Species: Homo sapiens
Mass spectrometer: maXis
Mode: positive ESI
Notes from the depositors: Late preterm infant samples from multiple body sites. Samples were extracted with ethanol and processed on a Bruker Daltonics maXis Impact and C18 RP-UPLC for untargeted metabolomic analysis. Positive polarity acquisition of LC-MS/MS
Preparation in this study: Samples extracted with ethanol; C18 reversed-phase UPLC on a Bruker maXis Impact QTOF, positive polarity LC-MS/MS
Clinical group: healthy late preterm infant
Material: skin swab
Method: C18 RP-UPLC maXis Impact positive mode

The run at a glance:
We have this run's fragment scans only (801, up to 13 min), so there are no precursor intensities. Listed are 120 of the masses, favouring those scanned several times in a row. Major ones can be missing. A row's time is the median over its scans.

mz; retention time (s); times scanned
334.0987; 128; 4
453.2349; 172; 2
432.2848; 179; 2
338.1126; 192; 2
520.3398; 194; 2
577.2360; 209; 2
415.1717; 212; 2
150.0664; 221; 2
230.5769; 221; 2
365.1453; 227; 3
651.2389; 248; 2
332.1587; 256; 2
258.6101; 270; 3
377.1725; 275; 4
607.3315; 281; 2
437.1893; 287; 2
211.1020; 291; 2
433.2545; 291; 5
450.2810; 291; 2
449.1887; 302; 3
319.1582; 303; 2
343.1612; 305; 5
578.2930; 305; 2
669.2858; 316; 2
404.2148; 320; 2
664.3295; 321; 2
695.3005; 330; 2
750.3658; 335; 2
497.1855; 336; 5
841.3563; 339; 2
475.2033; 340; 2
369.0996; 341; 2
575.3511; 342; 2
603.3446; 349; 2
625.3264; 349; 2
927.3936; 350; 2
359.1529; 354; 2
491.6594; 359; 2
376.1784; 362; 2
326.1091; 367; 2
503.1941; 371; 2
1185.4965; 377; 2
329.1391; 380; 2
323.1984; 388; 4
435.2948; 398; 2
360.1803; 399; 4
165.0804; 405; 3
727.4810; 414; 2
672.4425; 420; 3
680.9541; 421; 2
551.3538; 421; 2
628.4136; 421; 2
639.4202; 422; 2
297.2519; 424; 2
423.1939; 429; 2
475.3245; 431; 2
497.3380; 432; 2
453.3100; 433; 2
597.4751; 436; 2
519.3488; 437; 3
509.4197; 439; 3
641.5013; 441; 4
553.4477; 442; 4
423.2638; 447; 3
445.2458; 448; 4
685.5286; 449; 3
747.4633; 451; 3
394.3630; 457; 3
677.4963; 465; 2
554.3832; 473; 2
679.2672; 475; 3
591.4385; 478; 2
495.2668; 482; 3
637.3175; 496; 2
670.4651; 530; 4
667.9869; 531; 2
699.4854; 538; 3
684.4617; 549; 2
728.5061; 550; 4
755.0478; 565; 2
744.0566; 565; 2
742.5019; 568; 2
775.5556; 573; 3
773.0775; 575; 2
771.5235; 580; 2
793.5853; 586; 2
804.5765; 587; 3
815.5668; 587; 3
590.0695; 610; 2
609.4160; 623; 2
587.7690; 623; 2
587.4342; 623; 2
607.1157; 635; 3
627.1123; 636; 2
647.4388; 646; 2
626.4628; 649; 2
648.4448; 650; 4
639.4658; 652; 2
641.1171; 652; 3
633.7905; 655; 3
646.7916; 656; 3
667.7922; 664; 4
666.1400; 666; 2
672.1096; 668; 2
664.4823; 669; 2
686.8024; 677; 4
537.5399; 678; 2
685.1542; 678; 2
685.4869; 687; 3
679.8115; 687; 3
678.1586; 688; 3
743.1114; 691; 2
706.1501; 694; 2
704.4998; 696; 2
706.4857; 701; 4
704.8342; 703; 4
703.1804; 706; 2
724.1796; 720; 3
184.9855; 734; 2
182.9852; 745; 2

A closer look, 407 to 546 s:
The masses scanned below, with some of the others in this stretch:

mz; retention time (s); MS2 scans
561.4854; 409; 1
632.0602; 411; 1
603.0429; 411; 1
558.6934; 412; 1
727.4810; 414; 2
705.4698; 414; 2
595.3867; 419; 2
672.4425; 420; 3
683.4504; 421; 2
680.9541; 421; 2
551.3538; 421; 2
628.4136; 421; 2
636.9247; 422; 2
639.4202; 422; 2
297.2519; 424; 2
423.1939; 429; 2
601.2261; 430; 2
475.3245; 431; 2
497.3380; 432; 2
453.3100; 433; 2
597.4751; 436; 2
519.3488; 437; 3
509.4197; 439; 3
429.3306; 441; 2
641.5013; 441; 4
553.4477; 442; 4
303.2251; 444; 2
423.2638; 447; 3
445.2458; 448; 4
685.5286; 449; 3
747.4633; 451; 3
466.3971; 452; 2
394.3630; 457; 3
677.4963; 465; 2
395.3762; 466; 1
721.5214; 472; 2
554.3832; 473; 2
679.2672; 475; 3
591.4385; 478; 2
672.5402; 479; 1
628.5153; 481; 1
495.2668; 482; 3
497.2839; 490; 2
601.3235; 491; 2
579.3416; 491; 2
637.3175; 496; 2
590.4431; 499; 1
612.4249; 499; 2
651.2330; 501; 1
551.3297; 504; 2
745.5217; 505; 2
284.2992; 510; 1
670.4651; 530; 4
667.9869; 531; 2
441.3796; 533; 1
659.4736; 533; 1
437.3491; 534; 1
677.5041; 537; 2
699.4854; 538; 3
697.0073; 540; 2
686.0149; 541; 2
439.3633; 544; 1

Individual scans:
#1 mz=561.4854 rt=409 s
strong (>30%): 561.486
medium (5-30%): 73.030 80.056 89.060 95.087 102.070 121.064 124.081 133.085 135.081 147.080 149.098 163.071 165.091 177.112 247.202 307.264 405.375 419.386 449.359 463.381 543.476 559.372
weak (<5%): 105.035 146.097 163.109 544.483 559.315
Precursor loses H2O to 543.476. Ion formula C36H65O4+; adduct and structure open. This scan alone may not settle the call.

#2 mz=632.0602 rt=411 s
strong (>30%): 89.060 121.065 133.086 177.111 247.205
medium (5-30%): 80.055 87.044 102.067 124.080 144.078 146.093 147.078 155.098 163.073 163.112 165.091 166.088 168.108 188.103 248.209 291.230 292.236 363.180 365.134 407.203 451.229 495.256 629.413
Small ions: 89.060 C4H9O2+, 87.044 C4H7O2+. No confident formula. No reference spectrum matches.

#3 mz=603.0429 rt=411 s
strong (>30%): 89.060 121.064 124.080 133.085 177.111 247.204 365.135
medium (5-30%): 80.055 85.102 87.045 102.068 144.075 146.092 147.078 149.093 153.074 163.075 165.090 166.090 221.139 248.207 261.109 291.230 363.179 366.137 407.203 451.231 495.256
Small ions: 144.075 C5H10N3O2+, 89.060 C4H9O2+, 87.045 C4H7O2+, 85.102 C6H13+. No confident formula. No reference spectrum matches.

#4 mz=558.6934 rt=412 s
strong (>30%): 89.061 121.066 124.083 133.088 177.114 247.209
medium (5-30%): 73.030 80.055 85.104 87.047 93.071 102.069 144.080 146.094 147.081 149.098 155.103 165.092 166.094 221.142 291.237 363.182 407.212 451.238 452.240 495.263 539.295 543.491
Small ions: 93.071 C7H9+, 89.061 C4H9O2+, 73.030 C3H5O2+. No confident formula. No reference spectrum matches.

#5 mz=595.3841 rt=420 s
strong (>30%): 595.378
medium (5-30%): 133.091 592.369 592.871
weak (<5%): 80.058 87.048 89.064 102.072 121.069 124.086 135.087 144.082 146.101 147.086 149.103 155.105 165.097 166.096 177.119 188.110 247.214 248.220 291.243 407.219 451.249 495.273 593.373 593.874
Best ion formula, uncertain: C31H56NaO9+. This scan alone may not settle the call.

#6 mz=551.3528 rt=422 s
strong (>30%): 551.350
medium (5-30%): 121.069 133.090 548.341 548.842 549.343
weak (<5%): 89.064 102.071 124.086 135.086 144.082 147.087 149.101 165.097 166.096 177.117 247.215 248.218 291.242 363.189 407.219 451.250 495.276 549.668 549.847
Best ion formula, uncertain: C29H52NaO8+. Another ion of the same compound would help confirm this.

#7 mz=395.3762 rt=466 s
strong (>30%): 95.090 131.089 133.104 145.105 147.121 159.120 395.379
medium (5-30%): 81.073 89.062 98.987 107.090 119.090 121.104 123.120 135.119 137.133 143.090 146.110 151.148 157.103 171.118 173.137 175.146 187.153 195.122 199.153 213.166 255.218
No confident formula. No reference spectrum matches.

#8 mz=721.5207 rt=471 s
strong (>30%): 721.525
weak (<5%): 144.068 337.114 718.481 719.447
Best ion formula, uncertain: C40H74NaO9+. Another ion of the same compound would help confirm this.

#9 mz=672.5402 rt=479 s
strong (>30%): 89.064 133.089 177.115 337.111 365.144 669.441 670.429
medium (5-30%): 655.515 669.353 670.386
Precursor loses NH3 to 655.515. Best ion formula, uncertain: C38H74NO8+. This scan alone may not settle the call.

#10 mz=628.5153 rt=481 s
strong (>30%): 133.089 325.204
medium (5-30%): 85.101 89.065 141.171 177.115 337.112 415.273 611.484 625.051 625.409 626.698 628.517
Precursor loses NH3 to 611.484. Small ions: 85.101 C6H13+. Formula candidates: C36H70NO7+, score 0.24. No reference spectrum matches.

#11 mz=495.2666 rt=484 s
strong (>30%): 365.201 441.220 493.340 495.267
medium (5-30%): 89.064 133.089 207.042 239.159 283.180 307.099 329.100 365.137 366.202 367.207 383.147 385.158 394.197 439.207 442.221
Precursor loses C4H8 to 439.207. C30H40O4P+; most likely C30H39O4P as [M+H]+. No structure assigned. This scan alone may not settle the call.
Structure candidates for C30H39O4P [M+H]+, most likely first: tris(4-tert-butylphenyl) phosphate, CC(C)(C)c1ccc(OP(=O)(Oc2ccc(C(C)(C)C)cc2)Oc2ccc(C(C)(C)C)cc2)cc1 0.33 | tris[4-(2-methylpropyl)phenyl] phosphate, CC(C)Cc1ccc(OP(=O)(Oc2ccc(CC(C)C)cc2)Oc2ccc(CC(C)C)cc2)cc1 0.10 | something else 0.57

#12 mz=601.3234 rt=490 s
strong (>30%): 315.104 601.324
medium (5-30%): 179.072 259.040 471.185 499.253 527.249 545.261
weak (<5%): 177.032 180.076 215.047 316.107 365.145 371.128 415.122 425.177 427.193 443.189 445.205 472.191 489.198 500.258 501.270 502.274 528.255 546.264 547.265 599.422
Precursor loses C4H8 to 545.261. Formula candidates: C30H49O12+, score 0.24. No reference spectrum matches.

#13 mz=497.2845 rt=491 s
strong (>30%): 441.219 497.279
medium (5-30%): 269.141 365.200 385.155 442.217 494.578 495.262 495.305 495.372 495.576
Precursor loses C4H8 to 441.219. C28H43NaO4P+; most likely C28H43O4P as [M+Na]+. No structure assigned. Class: Organic phosphoric acids and derivatives. Another ion of the same compound would help confirm this.

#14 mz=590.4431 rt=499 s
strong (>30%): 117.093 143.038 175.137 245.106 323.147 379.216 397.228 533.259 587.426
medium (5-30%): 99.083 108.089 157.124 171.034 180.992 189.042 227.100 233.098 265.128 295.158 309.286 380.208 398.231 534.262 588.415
Small ions: 157.124 C9H17O2+, 117.093 C6H13O2+, 99.083 C6H11O+. No confident formula. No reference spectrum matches.

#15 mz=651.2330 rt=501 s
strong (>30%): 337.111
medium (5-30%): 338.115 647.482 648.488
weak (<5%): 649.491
Formula candidates: C31H39O15+, score 0.09. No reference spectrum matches.

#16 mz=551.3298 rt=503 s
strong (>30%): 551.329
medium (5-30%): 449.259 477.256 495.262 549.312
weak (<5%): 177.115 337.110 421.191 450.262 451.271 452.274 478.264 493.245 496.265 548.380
Best ion formula, uncertain: C33H44FN2O4+. This scan alone may not settle the call.
Structure candidates for C33H43FN2O4 [M+H]+, most likely first: Cc1nc2c(cc(C3CCC(C)(C)CC3)n2C)c(-c2cc(F)c3c(c2C)CCCO3)c1C(OC(C)(C)C)C(=O)O 0.27 | something else 0.73

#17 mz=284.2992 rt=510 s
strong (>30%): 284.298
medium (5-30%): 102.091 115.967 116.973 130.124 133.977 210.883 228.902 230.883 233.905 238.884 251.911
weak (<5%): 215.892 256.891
Likely inorganic or metal-containing ion. This scan alone may not settle the call.

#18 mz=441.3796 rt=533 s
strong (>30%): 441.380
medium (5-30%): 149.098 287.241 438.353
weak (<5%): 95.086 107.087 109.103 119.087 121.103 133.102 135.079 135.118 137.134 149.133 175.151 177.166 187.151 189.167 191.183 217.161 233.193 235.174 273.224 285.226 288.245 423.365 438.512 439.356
Small ions: 137.134 C10H17+, 135.118 C10H15+, 109.103 C8H13+, 107.087 C8H11+. No confident formula. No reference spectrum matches.

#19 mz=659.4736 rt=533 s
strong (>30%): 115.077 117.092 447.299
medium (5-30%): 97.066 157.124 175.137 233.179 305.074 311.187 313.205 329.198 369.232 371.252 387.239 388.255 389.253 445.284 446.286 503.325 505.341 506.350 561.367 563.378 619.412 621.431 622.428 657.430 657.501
Small ions: 157.124 C9H17O2+. Formula candidates: C36H67O10+, score 0.18. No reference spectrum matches.

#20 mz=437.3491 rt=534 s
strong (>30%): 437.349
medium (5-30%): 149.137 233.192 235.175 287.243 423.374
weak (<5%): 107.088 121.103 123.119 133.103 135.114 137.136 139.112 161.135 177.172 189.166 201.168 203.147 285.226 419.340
Precursor loses H2O to 419.340. Small ions: 123.119 C9H15+, 107.088 C8H11+. No confident formula. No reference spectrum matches.

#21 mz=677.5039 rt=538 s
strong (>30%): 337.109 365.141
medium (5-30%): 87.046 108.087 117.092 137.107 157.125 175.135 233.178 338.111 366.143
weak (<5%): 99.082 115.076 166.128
Best ion formula, uncertain: C37H70N2NaO7+. This scan alone may not settle the call.

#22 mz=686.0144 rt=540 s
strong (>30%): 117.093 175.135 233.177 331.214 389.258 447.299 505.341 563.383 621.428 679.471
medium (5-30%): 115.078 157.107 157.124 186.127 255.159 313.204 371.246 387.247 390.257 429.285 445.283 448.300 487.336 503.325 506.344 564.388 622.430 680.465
Small ions: 157.124 C9H17O2+. No confident formula. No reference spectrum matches.

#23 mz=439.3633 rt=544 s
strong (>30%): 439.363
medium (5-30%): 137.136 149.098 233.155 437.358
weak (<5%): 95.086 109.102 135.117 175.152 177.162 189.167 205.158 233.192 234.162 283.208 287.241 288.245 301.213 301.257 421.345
C30H47O2+; most likely C30H46O2 as [M+H]+. No structure assigned. Class: Prenol lipids. This scan alone may not settle the call.
Structure candidates for C30H46O2 [M+H]+, most likely first: Olean-12-ene-3,11-dione, CC1(C)CCC2(C)CCC3(C)C(=CC(=O)C4C5(C)CCC(=O)C(C)(C)C5CCC43C)C2C1 0.21 | CC1CCC2(C)CCC3(C)C(=CC(=O)C4C5(C)CCC(=O)C(C)(C)C5CCC43C)C2C1C 0.12 | CC1(CO)CCC2(C)CCC3(C)C(=CC(=O)C4C5(C)CC=CC(C)(C)C5CCC43C)C2C1 0.09 | something else 0.58

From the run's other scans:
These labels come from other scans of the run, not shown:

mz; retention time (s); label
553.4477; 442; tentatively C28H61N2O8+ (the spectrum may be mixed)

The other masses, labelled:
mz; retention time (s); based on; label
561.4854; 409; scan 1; probably C36H65O4+
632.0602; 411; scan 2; unknown
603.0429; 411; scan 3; unknown
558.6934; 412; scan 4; unknown
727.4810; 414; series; probably a PEG-type polymer or detergent, in a series with steps of C2H4O
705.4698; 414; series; probably a PEG-type polymer or detergent, in a series with steps of C2H4O
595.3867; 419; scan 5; tentatively C31H56NaO9+
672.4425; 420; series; probably a PEG-type polymer or detergent, in a series with steps of C2H4O
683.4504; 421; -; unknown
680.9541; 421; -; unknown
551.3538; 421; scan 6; tentatively C29H52NaO8+
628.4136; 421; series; probably a PEG-type polymer or detergent, in a series with steps of C2H4O
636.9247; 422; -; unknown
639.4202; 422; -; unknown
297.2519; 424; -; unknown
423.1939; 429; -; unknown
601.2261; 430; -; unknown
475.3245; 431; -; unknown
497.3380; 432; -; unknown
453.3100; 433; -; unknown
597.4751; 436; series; probably a PEG-type polymer or detergent, in a series with steps of C2H4O
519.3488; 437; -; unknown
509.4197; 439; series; probably a PEG-type polymer or detergent, in a series with steps of C2H4O
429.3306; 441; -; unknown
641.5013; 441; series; probably a PEG-type polymer or detergent, in a series with steps of C2H4O
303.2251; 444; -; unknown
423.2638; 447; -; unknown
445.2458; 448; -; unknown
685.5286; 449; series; probably a PEG-type polymer or detergent, in a series with steps of C2H4O
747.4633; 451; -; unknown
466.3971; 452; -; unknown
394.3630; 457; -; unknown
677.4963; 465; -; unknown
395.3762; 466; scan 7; unknown
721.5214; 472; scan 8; tentatively C40H74NaO9+
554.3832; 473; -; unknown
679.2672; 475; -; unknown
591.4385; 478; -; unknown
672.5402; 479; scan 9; tentatively C38H74NO8+
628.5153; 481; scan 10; unknown
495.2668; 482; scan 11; probably C30H39O4P [M+H]+
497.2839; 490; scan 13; probably C28H43O4P [M+Na]+
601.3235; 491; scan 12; unknown
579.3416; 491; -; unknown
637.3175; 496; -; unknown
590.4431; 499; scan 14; unknown
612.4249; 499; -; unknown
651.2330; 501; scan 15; unknown
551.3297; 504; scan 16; tentatively C33H44FN2O4+
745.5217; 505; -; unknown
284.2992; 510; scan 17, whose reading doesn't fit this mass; unknown
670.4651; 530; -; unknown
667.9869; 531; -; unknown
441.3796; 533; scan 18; unknown
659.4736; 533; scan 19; unknown
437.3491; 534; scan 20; unknown
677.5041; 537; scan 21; tentatively C37H70N2NaO7+
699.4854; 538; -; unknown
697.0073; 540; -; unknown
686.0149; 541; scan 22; unknown
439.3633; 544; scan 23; probably C30H46O2 [M+H]+